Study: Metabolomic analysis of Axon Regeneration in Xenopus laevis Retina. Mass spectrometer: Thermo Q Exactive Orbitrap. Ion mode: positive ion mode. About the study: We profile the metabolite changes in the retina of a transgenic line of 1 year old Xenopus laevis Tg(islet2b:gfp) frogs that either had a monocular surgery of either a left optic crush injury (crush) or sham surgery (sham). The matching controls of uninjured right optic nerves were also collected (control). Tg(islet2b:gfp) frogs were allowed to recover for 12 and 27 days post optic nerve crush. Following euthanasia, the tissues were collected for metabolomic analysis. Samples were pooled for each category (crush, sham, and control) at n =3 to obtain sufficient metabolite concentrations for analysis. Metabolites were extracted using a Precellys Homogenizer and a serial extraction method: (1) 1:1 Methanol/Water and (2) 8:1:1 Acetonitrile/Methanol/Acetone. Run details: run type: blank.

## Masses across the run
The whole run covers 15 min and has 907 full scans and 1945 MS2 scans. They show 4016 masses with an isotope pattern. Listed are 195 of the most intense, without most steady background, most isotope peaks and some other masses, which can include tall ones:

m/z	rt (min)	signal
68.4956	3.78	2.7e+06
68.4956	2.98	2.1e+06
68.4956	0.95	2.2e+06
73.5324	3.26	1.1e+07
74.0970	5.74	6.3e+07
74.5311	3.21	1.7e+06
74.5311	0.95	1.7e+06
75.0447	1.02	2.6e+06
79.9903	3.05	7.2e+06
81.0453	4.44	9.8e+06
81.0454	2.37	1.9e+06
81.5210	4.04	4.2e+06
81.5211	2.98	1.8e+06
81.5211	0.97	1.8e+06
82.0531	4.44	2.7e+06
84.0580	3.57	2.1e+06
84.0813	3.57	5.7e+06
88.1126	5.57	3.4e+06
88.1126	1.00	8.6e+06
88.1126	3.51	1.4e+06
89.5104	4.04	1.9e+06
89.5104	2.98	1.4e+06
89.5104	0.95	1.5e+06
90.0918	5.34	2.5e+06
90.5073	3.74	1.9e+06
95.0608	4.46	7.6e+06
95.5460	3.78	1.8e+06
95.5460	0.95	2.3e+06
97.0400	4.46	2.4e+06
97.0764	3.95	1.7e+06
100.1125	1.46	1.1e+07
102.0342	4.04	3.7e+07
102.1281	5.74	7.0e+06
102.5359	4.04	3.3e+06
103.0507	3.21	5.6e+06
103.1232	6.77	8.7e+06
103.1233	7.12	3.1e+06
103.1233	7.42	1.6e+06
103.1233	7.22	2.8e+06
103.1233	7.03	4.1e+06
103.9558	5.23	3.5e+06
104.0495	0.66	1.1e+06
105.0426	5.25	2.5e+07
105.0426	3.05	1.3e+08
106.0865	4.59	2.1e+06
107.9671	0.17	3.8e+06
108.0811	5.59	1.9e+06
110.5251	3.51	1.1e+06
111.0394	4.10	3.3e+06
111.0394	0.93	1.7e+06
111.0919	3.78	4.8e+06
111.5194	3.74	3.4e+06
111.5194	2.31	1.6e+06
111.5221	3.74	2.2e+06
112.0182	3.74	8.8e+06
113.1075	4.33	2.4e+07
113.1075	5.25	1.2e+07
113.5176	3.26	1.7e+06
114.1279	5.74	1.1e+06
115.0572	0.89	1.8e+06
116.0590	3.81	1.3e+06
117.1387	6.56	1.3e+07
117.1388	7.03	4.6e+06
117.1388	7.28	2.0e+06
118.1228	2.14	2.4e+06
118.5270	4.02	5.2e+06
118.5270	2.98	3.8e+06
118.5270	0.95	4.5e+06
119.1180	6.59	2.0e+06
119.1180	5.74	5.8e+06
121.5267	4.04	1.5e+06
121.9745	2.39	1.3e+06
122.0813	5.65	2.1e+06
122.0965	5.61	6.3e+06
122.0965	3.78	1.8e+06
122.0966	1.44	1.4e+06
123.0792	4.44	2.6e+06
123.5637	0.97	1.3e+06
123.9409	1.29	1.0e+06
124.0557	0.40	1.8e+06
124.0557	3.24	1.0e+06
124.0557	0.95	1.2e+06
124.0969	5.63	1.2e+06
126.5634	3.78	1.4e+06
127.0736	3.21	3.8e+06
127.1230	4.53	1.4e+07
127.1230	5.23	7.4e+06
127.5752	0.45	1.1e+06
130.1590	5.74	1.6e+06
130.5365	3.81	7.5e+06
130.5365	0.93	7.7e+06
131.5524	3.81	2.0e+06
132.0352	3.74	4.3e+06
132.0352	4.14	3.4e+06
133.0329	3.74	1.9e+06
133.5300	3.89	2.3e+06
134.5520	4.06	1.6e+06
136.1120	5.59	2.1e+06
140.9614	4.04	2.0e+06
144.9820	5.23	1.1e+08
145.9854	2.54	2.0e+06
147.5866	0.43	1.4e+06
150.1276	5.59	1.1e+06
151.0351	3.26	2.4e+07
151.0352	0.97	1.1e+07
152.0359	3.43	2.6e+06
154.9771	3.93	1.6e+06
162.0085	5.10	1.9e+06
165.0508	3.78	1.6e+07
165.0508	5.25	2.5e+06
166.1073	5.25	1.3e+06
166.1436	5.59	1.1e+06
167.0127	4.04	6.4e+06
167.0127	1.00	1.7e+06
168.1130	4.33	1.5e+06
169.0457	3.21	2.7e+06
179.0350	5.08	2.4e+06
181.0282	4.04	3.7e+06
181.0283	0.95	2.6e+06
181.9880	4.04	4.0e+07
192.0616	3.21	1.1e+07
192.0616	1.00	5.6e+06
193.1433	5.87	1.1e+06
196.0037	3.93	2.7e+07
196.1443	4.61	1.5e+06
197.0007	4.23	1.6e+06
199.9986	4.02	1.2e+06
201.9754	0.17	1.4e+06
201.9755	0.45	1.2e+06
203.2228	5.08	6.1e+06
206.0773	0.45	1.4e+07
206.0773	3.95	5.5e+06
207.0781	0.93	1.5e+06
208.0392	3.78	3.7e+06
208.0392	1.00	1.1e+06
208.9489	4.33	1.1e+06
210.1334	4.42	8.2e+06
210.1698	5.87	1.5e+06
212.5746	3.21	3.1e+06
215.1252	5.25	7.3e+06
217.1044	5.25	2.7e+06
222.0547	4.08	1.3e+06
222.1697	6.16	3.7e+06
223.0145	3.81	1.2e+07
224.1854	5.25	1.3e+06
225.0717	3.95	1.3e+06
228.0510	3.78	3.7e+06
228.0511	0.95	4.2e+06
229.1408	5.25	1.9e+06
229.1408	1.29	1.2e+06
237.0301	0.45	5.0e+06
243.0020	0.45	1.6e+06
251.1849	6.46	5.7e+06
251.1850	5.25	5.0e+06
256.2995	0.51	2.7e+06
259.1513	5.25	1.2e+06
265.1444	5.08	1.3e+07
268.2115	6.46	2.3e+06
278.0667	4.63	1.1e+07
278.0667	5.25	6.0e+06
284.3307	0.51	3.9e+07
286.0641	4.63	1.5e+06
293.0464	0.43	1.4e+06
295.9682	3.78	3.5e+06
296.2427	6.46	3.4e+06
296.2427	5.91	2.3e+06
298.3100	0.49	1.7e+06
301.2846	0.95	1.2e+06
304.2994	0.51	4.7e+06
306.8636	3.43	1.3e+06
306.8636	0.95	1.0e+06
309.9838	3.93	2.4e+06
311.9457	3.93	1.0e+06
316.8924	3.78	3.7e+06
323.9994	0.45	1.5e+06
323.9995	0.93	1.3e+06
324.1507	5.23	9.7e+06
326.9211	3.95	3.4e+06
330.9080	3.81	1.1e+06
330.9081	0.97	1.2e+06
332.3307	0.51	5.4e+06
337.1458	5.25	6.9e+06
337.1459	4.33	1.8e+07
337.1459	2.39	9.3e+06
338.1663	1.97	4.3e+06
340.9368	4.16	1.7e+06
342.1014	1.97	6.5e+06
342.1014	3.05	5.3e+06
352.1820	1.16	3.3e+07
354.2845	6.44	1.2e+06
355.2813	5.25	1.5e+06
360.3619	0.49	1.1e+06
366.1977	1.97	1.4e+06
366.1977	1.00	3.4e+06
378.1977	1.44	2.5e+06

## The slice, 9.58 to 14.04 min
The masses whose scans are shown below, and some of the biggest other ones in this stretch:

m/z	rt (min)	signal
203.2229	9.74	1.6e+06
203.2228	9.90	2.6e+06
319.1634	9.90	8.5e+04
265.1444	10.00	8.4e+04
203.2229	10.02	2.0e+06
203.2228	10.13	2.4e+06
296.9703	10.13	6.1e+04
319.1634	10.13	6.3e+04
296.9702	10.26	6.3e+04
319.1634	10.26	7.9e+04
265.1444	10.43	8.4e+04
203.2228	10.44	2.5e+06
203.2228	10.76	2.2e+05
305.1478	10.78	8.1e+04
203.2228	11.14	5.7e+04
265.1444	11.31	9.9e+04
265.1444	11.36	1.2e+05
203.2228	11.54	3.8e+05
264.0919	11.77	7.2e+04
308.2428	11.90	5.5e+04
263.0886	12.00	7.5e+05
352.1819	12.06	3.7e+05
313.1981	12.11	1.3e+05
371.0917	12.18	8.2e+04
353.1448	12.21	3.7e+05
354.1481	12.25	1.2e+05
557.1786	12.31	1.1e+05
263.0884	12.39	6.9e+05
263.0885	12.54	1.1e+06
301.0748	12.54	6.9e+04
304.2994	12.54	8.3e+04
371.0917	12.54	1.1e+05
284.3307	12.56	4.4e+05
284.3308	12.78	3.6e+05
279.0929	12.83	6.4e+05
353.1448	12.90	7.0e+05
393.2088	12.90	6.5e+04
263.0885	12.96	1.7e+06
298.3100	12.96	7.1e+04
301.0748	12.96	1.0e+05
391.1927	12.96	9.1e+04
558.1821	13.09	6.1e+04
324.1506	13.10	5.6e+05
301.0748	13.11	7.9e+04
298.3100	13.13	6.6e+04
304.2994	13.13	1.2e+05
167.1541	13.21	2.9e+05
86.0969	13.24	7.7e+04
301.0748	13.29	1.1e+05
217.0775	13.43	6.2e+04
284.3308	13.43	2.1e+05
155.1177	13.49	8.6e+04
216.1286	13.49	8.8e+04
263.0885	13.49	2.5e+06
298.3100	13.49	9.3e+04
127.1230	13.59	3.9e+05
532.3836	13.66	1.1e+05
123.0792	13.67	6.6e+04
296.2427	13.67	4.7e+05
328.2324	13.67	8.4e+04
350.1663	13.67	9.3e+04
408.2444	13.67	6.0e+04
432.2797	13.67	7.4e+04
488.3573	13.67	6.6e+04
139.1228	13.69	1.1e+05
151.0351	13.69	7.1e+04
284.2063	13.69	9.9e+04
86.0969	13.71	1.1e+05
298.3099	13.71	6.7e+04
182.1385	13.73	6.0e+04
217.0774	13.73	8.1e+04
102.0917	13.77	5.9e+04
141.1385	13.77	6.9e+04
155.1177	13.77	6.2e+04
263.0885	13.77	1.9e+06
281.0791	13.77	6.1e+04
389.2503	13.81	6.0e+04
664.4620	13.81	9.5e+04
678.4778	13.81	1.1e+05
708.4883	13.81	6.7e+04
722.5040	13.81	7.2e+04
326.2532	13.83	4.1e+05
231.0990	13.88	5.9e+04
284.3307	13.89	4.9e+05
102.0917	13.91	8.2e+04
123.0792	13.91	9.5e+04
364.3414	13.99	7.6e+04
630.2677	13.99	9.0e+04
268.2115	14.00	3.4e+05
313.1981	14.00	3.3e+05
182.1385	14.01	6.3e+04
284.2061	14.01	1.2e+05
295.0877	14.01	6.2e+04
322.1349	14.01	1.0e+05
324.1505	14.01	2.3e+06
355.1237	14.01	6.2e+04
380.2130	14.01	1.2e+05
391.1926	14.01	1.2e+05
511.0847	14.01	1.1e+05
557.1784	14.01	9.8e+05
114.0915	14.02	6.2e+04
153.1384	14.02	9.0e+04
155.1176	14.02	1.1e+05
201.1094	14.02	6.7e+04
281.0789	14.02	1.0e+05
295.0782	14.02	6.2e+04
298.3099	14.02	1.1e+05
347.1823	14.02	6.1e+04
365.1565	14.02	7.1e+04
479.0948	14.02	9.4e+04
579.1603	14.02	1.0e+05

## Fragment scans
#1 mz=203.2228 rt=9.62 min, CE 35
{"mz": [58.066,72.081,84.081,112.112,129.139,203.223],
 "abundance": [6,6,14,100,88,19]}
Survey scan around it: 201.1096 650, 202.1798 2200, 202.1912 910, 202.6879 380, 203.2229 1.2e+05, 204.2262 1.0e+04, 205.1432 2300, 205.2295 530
The ion is C10H27N4+. Class: Organonitrogen compounds.
Peak assignments:
  203.223: C10H27N4+ precursor
  129.139: C7H17N2+
  84.081: C5H10N+
  72.081: C4H10N+
  58.066: C3H8N+

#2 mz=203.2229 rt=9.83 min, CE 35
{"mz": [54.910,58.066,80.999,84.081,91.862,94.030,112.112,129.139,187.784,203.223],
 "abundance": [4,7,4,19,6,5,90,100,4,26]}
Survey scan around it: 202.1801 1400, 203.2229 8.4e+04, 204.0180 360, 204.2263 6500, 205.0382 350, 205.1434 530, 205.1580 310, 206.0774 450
[M+H]+ of C10H26N4; best candidate, uncertain: Spermine, NCCCNCCCCNCCCN. This spectrum alone may not be enough to confirm it.
Peak assignments:
  203.223: C10H27N4+ precursor
  129.139: C7H17N2+
  84.081: C5H10N+
  58.066: C3H8N+
Chance of each structure for C10H26N4 [M+H]+:
  0.59 Spermine, NCCCNCCCCNCCCN
  0.41 none of these

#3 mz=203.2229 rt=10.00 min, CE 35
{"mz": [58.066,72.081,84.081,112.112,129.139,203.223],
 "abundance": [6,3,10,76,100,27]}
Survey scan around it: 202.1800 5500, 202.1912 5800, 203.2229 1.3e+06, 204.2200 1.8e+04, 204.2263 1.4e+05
C10H27N4+; most likely C10H26N4 as [M+H]+. No structure assigned.
Peak assignments:
  203.223: C10H27N4+ precursor
  129.139: C7H17N2+
  84.081: C5H10N+
  58.066: C3H8N+

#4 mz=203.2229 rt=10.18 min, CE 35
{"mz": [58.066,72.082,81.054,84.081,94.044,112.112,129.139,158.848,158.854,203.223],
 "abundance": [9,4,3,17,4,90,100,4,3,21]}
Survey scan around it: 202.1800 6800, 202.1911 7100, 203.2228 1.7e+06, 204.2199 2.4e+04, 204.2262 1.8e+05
C10H26N4, seen as [M+H]+. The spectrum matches Spermine, NCCCNCCCCNCCCN (MSI level 2).
Peak assignments:
  203.223: C10H27N4+ precursor
  129.139: C7H17N2+ (piece *CCCCNCCCN)
  84.081: C5H10N+
  72.082: C4H10N+
  58.066: C3H8N+

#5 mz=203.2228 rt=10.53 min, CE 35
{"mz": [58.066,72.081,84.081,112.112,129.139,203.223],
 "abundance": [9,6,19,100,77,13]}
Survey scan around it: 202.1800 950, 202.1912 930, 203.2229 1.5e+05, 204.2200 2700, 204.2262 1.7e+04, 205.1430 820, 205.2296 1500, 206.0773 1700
The ion is C10H27N4+.

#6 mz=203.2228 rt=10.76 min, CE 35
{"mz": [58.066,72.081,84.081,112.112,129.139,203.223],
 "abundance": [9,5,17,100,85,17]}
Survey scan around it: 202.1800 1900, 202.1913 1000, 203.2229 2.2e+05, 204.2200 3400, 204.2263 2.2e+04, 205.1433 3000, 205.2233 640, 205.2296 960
The ion is C10H27N4+. Class: Organonitrogen compounds.
Peak assignments:
  203.223: C10H27N4+ precursor
  129.139: C7H17N2+
  84.081: C5H10N+
  72.081: C4H10N+
  58.066: C3H8N+

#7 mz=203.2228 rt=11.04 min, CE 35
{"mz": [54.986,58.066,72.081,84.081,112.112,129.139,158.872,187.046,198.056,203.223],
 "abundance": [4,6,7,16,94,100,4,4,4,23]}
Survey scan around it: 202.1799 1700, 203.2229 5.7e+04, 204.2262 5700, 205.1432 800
Level 2: Spermine | C10H26N4 | [M+H]+ | NCCCNCCCCNCCCN. Class: Organonitrogen compounds.
Peak assignments:
  203.223: C10H27N4+ precursor
  129.139: C7H17N2+ (piece *CCCCNCCCN)
  84.081: C5H10N+
  72.081: C4H10N+
  58.066: C3H8N+

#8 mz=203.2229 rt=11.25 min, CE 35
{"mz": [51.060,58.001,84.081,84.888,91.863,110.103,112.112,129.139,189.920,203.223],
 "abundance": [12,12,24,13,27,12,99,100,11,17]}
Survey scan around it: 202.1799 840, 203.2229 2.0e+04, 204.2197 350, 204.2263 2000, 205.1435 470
Best ion formula, uncertain: C10H27N4+. This spectrum alone may not be enough to confirm it. Some main peaks are unassigned, so the spectrum may be mixed.

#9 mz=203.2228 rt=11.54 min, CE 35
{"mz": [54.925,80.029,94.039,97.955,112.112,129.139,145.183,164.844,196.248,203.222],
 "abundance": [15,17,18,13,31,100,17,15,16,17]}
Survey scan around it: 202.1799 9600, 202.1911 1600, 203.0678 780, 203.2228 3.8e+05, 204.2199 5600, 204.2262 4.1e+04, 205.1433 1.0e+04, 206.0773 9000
Tentatively Spermine, NCCCNCCCCNCCCN or a related isomer (C10H26N4, [M+H]+).

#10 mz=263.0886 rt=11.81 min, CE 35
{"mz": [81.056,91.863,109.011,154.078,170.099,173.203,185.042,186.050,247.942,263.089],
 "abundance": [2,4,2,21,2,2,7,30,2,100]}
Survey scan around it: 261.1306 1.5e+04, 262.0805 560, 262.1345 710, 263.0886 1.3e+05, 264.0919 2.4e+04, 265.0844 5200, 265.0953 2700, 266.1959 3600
Tentatively triphenylsulfonium, c1ccc([S+](c2ccccc2)c2ccccc2)cc1 or a related isomer (C18H15S, [M]+).
Peak assignments:
  263.089: C18H15S+ precursor
  186.050: C12H10S+•
  185.042: C12H9S+
  154.078: C12H10+•
  109.011: C6H5S+
Chance of each structure for C18H15S [M]+:
  0.41 triphenylsulfonium, c1ccc([S+](c2ccccc2)c2ccccc2)cc1
  0.59 none of these

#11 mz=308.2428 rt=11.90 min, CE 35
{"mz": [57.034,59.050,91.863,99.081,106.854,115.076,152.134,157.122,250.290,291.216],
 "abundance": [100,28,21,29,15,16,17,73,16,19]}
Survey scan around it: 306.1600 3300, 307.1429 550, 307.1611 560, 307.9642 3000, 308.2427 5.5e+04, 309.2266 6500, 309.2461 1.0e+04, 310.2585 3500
Mass differences fit NH3 to 291.216. Small ions: 99.081 C6H11O+.

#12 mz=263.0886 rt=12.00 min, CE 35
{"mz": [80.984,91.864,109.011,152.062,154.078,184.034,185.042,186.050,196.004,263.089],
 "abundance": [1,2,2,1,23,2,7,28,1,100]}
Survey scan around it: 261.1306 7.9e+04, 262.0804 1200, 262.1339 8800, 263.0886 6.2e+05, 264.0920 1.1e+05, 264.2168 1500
Tentatively triphenylsulfonium, c1ccc([S+](c2ccccc2)c2ccccc2)cc1 or a related isomer (C18H15S, [M]+).
Peak assignments:
  263.089: C18H15S+ precursor
  186.050: C12H10S+•
  185.042: C12H9S+
  154.078: C12H10+•
  109.011: C6H5S+
Chance of each structure for C18H15S [M]+:
  0.42 triphenylsulfonium, c1ccc([S+](c2ccccc2)c2ccccc2)cc1
  0.58 none of these

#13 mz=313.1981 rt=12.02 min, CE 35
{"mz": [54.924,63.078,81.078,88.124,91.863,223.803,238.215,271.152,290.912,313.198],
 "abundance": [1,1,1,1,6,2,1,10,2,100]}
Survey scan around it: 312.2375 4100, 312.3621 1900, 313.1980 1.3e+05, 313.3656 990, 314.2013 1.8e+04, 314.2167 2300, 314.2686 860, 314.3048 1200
Mass differences fit C3H6 to 271.152.

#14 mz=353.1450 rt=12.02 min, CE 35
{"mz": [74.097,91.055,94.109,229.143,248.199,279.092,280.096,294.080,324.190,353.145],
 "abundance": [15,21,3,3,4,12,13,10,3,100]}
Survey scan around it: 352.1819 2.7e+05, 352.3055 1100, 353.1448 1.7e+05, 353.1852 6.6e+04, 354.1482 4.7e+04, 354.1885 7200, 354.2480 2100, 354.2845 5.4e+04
Small ions: 91.055 C7H7+, 74.097 C4H12N+. Possible markers: 91.055 (benzyl or tropylium).

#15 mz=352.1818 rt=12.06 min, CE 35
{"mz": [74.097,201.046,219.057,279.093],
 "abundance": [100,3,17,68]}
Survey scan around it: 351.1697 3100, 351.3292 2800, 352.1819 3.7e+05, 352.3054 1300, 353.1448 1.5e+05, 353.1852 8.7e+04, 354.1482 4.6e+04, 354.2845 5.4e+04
Tentative formulas, best first: C21H23FN3O+, score 0.34. Small ions: 74.097 C4H12N+.

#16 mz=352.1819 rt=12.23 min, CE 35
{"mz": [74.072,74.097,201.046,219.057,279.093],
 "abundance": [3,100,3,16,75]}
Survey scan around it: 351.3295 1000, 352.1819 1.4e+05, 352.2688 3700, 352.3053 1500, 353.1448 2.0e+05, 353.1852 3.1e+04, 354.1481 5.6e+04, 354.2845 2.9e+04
Tentative formulas, best first: C21H23FN3O+, score 0.55. If right, neutral C21H22FN3O, [M+H]+. If C21H23FN3O+: fragment formulas: 279.093 C17H12FN2O+, 74.097 C4H12N+.

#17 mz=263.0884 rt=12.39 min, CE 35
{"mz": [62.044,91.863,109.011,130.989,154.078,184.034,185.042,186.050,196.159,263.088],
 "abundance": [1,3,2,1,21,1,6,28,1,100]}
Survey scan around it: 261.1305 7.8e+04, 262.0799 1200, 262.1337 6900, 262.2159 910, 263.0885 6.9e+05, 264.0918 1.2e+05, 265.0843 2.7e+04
Tentatively triphenylsulfonium, c1ccc([S+](c2ccccc2)c2ccccc2)cc1 or a related isomer (C18H15S, [M]+).
Peak assignments:
  263.088: C18H15S+ precursor
  186.050: C12H10S+•
  185.042: C12H9S+
  154.078: C12H10+•
  109.011: C6H5S+
Chance of each structure for C18H15S [M]+:
  0.41 triphenylsulfonium, c1ccc([S+](c2ccccc2)c2ccccc2)cc1
  0.59 none of these

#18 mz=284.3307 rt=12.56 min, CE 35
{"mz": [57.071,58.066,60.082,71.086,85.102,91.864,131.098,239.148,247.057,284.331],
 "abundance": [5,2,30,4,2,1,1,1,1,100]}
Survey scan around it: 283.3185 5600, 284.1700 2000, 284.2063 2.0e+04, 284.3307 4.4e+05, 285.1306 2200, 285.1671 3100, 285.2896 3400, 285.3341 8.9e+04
C19H42N+; most likely C19H42N as [M]+. No structure assigned. Class: Organonitrogen compounds.
Peak assignments:
  284.331: C19H42N+ precursor
  85.102: C6H13+
  71.086: C5H11+
  60.082: C3H10N+
  58.066: C3H8N+
  57.071: C4H9+

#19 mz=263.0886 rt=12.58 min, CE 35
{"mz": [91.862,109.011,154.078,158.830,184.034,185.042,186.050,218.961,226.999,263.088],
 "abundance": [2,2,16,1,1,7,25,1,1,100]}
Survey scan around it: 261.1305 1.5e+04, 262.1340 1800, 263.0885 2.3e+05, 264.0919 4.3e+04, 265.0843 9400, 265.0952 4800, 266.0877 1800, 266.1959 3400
Tentatively triphenylsulfonium, c1ccc([S+](c2ccccc2)c2ccccc2)cc1 or a related isomer (C18H15S, [M]+).
Peak assignments:
  263.088: C18H15S+ precursor
  186.050: C12H10S+•
  185.042: C12H9S+
  154.078: C12H10+•
  109.011: C6H5S+
Chance of each structure for C18H15S [M]+:
  0.41 triphenylsulfonium, c1ccc([S+](c2ccccc2)c2ccccc2)cc1
  0.59 none of these

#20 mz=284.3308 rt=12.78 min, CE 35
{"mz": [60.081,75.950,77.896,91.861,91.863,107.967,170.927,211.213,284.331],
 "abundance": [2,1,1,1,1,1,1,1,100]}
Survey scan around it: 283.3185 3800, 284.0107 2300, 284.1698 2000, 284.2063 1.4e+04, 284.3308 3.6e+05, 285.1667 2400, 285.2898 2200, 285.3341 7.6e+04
The ion is C19H42N+.

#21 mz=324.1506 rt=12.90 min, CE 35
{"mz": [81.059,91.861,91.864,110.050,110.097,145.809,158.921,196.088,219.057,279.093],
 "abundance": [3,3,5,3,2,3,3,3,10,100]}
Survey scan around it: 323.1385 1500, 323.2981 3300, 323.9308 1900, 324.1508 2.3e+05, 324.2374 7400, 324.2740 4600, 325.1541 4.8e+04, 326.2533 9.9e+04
Tentative formulas, best first: C19H19FN3O+, score 0.55. If right, neutral C19H18FN3O, [M+H]+. Mass differences fit C2H7N to 279.093.

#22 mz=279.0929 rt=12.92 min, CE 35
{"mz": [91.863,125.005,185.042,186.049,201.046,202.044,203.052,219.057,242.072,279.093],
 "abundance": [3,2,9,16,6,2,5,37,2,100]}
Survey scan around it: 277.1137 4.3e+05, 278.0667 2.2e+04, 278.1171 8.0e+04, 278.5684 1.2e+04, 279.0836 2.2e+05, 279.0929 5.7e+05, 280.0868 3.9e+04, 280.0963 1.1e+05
Best ion formula, uncertain: C18H16OP+. A better scan would help confirm this.

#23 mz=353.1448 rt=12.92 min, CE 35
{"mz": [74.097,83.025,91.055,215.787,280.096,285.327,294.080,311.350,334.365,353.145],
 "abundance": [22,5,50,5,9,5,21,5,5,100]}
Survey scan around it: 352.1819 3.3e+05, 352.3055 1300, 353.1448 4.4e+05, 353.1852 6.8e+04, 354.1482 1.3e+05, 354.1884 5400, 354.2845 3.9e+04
Best ion formula, uncertain: C25H22P+. A better scan would help confirm this.

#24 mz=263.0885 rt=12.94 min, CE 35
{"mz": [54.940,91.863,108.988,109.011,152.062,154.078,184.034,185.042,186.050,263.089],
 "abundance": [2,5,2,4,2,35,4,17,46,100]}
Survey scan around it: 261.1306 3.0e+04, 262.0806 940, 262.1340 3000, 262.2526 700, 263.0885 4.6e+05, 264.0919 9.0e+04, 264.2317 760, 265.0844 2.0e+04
Tentatively triphenylsulfonium, c1ccc([S+](c2ccccc2)c2ccccc2)cc1 or a related isomer (C18H15S, [M]+).
Peak assignments:
  263.089: C18H15S+ precursor
  186.050: C12H10S+•
  185.042: C12H9S+
  154.078: C12H10+•
  109.011: C6H5S+
Chance of each structure for C18H15S [M]+:
  0.42 triphenylsulfonium, c1ccc([S+](c2ccccc2)c2ccccc2)cc1
  0.58 none of these

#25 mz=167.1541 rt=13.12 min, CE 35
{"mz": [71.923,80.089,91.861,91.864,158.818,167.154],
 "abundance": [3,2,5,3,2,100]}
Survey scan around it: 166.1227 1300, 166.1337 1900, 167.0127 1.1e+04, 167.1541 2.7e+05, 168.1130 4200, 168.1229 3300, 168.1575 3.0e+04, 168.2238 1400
Best ion formula, uncertain: C10H19N2+.

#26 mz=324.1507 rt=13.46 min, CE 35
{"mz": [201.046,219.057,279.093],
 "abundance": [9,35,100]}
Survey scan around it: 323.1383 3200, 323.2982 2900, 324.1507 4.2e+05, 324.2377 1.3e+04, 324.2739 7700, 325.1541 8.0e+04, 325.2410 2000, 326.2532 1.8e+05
Best ion formula, uncertain: C20H23NOP+.

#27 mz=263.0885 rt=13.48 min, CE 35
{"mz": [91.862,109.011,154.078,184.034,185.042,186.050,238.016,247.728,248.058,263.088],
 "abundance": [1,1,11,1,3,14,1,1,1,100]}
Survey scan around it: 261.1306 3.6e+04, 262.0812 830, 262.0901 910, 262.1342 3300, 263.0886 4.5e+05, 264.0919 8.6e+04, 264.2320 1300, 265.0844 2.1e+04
Tentatively triphenylsulfonium, c1ccc([S+](c2ccccc2)c2ccccc2)cc1 or a related isomer (C18H15S, [M]+).
Peak assignments:
  263.088: C18H15S+ precursor
  186.050: C12H10S+•
  185.042: C12H9S+
  154.078: C12H10+•
  109.011: C6H5S+
Chance of each structure for C18H15S [M]+:
  0.41 triphenylsulfonium, c1ccc([S+](c2ccccc2)c2ccccc2)cc1
  0.59 none of these

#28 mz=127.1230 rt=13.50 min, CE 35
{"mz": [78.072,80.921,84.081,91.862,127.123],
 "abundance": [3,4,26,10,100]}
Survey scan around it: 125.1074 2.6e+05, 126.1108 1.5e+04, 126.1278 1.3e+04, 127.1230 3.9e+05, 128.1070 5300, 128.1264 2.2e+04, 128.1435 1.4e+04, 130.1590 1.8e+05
Best ion formula, uncertain: C7H15N2+.
Peak assignments:
  127.123: C7H15N2+ precursor
  84.081: C5H10N+

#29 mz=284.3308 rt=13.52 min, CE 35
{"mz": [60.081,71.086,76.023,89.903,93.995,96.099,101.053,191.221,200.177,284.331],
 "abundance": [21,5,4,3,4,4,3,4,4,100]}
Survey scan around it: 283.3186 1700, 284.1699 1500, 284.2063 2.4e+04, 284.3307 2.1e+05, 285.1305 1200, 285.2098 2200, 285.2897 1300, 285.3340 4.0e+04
The ion is C19H42N+.

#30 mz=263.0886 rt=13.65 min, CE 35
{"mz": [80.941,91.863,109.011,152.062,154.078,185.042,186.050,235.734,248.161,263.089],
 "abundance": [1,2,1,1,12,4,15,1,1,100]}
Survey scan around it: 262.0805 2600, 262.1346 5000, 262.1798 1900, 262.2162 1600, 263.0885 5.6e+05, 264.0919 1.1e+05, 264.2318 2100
Tentatively triphenylsulfonium, c1ccc([S+](c2ccccc2)c2ccccc2)cc1 or a related isomer (C18H15S, [M]+).
Peak assignments:
  263.089: C18H15S+ precursor
  186.050: C12H10S+•
  185.042: C12H9S+
  154.078: C12H10+•
  109.011: C6H5S+
Chance of each structure for C18H15S [M]+:
  0.42 triphenylsulfonium, c1ccc([S+](c2ccccc2)c2ccccc2)cc1
  0.58 none of these

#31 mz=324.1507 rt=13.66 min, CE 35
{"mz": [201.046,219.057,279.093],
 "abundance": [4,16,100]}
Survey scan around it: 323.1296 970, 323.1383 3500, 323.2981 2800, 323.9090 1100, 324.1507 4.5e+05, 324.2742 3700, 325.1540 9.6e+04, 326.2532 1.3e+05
Best ion formula, uncertain: C20H23NOP+.

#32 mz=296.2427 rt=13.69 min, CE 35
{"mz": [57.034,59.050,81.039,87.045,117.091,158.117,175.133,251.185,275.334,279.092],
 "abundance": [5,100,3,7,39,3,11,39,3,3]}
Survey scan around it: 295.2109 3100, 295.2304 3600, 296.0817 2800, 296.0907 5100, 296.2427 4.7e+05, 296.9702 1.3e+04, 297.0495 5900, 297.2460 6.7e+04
Best ion formula, uncertain: C14H34NO5+.
Peak assignments:
  251.185: C12H27O5+
  117.091: C6H13O2+
  87.045: C4H7O2+
  59.050: C3H7O+
  57.034: C3H5O+
Chance of each structure for C14H30O5 [M+NH4]+:
  0.27 CCOCC(C)OCC(C)OCC(C)OCC(C)O
  0.08 2-[2-[2-(2-ethoxypropoxy)propoxy]propoxy]propan-1-ol, CCOC(C)COC(C)COC(C)COC(C)CO
  0.03 CCOCCCOCCCOCCCOCCCO (in silico)
  0.62 none of these

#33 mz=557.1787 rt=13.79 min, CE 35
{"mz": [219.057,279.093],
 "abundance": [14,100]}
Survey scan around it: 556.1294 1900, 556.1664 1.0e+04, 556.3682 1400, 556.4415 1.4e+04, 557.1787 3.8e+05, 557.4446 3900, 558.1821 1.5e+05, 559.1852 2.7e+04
The ion is C36H31O2P2+.

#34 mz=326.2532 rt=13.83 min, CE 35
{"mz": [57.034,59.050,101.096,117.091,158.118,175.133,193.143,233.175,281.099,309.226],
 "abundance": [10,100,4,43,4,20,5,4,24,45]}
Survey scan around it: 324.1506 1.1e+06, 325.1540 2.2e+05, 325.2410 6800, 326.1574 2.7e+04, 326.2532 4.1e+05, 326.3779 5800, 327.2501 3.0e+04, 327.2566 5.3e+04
Likely PPG (5), CC(O)COC(C)COC(C)COC(C)COC(C)CO or a close isomer (C15H32O6, [M+NH4]+).
Peak assignments:
  193.143: C9H21O4+
  175.133: C9H19O3+
  117.091: C6H13O2+
  59.050: C3H7O+
  57.034: C3H5O+
Chance of each structure for C15H32O6 [M+NH4]+:
  0.34 PPG (5), CC(O)COC(C)COC(C)COC(C)COC(C)CO
  0.09 OCCCOCCCOCCCOCCCOCCCO
  0.03 CC(O)COCC(C)OC(C)COCC(C)OC(C)CO
  0.54 none of these

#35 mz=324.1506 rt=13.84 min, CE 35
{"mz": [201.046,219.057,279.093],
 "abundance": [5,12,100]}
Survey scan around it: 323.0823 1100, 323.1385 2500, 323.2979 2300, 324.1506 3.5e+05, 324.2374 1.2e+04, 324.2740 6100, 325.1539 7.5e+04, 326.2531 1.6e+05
Best ion formula, uncertain: C20H23NOP+.

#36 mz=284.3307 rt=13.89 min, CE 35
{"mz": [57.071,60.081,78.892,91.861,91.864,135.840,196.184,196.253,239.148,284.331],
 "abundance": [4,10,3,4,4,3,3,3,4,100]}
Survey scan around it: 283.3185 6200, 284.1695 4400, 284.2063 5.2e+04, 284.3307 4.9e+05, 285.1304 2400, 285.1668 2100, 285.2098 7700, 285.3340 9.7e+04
The ion is C19H42N+.

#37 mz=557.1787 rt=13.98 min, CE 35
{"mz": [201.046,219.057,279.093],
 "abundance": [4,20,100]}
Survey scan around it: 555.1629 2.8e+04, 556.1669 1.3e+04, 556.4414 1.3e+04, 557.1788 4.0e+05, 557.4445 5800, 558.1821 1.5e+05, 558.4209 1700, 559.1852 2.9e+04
The ion is C36H31O2P2+.

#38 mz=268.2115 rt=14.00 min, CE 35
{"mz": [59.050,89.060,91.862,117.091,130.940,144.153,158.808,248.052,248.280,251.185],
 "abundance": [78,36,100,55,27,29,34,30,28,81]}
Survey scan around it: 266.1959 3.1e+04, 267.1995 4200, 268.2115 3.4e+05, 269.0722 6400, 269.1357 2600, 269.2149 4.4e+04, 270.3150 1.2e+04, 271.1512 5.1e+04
Mass differences fit NH3 to 251.185.

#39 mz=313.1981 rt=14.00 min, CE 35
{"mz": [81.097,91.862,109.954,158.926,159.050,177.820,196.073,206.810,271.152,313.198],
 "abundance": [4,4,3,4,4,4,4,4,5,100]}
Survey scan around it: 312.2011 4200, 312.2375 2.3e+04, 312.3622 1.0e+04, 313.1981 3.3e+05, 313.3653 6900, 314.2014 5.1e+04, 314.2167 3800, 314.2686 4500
The ion is C15H30NaO5+. Another ion of the same compound would help confirm this.

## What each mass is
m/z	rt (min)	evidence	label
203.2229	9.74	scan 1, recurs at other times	C10H27N4+ (perhaps background, or a peak's tail)
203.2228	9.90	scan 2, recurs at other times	tentatively Spermine, C10H26N4 [M+H]+ (perhaps background, or a peak's tail)
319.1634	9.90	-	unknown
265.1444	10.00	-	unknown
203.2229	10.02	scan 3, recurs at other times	probably C10H26N4 [M+H]+ (perhaps background, or a peak's tail)
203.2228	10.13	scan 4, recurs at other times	putatively Spermine, C10H26N4 [M+H]+ (perhaps background, or a peak's tail)
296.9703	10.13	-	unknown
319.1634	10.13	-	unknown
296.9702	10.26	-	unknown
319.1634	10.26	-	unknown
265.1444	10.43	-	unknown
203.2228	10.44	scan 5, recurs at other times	probably C10H27N4+ (perhaps background, or a peak's tail)
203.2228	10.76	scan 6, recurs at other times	C10H27N4+ (perhaps background, or a peak's tail)
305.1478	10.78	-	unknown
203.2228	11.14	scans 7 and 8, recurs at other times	putatively Spermine, C10H26N4 [M+H]+ (perhaps background, or a peak's tail)
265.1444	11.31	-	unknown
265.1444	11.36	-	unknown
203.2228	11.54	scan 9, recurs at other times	tentatively Spermine or an isomer, C10H26N4 [M+H]+ (perhaps background, or a peak's tail)
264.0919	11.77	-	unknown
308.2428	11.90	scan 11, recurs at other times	unknown (perhaps background, or a peak's tail)
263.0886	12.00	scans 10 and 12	tentatively triphenylsulfonium or an isomer, C18H15S [M]+
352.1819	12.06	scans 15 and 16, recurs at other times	unknown (perhaps background, or a peak's tail)
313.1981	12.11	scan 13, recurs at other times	unknown (perhaps background, or a peak's tail)
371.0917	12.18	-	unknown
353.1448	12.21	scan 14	unknown
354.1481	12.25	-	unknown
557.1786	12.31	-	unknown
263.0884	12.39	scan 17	tentatively triphenylsulfonium or an isomer, C18H15S [M]+
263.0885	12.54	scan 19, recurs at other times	tentatively triphenylsulfonium or an isomer, C18H15S [M]+ (perhaps background, or a peak's tail)
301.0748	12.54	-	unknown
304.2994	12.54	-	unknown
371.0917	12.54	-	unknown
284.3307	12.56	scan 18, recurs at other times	probably C19H42N [M]+ (perhaps background, or a peak's tail)
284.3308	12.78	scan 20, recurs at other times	probably C19H42N+ (perhaps background, or a peak's tail)
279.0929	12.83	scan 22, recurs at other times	tentatively C18H16OP+ (perhaps background, or a peak's tail)
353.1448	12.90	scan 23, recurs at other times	tentatively C25H22P+ (perhaps background, or a peak's tail)
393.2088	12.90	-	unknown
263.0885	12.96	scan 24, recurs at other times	tentatively triphenylsulfonium or an isomer, C18H15S [M]+ (perhaps background, or a peak's tail)
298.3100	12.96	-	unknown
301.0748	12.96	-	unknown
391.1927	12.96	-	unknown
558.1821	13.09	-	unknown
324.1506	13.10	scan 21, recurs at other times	unknown (perhaps background, or a peak's tail)
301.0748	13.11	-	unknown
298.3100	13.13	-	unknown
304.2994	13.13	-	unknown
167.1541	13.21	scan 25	tentatively C10H19N2+
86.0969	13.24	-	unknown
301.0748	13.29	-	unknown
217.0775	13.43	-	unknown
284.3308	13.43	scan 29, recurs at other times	probably C19H42N+ (perhaps background, or a peak's tail)
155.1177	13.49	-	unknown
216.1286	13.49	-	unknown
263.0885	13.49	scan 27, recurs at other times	tentatively triphenylsulfonium or an isomer, C18H15S [M]+ (perhaps background, or a peak's tail)
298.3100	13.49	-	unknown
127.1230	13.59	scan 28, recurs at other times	tentatively C7H15N2+ (perhaps background, or a peak's tail)
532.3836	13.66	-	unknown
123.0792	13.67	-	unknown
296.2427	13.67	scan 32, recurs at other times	tentatively C14H34NO5+ (perhaps background, or a peak's tail)
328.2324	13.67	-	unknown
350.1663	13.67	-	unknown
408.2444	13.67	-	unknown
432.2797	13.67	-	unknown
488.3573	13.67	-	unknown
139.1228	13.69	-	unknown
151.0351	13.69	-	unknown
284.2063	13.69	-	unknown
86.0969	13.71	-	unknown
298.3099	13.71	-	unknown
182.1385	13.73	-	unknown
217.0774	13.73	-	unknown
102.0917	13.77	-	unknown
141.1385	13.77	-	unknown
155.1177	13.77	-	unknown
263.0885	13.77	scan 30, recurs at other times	tentatively triphenylsulfonium or an isomer, C18H15S [M]+ (perhaps background, or a peak's tail)
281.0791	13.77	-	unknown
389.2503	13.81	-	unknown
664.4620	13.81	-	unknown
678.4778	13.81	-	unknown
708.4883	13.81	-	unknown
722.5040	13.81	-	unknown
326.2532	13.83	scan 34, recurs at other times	likely PPG (5) or an isomer, C15H32O6 [M+NH4]+, usually a lab contaminant (perhaps background, or a peak's tail)
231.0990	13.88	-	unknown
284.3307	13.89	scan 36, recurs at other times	probably C19H42N+ (perhaps background, or a peak's tail)
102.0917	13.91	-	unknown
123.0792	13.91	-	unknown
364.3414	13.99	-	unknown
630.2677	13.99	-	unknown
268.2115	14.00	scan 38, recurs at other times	unknown (perhaps background, or a peak's tail)
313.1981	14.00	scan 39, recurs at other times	probably C15H30NaO5+ (perhaps background, or a peak's tail)
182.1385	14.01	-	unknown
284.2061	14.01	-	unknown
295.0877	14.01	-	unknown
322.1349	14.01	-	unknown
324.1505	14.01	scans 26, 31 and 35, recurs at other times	tentatively C20H23NOP+ (perhaps background, or a peak's tail)
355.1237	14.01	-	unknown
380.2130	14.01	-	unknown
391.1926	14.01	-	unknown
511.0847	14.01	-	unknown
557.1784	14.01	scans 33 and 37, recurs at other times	probably C36H31O2P2+ (perhaps background, or a peak's tail)
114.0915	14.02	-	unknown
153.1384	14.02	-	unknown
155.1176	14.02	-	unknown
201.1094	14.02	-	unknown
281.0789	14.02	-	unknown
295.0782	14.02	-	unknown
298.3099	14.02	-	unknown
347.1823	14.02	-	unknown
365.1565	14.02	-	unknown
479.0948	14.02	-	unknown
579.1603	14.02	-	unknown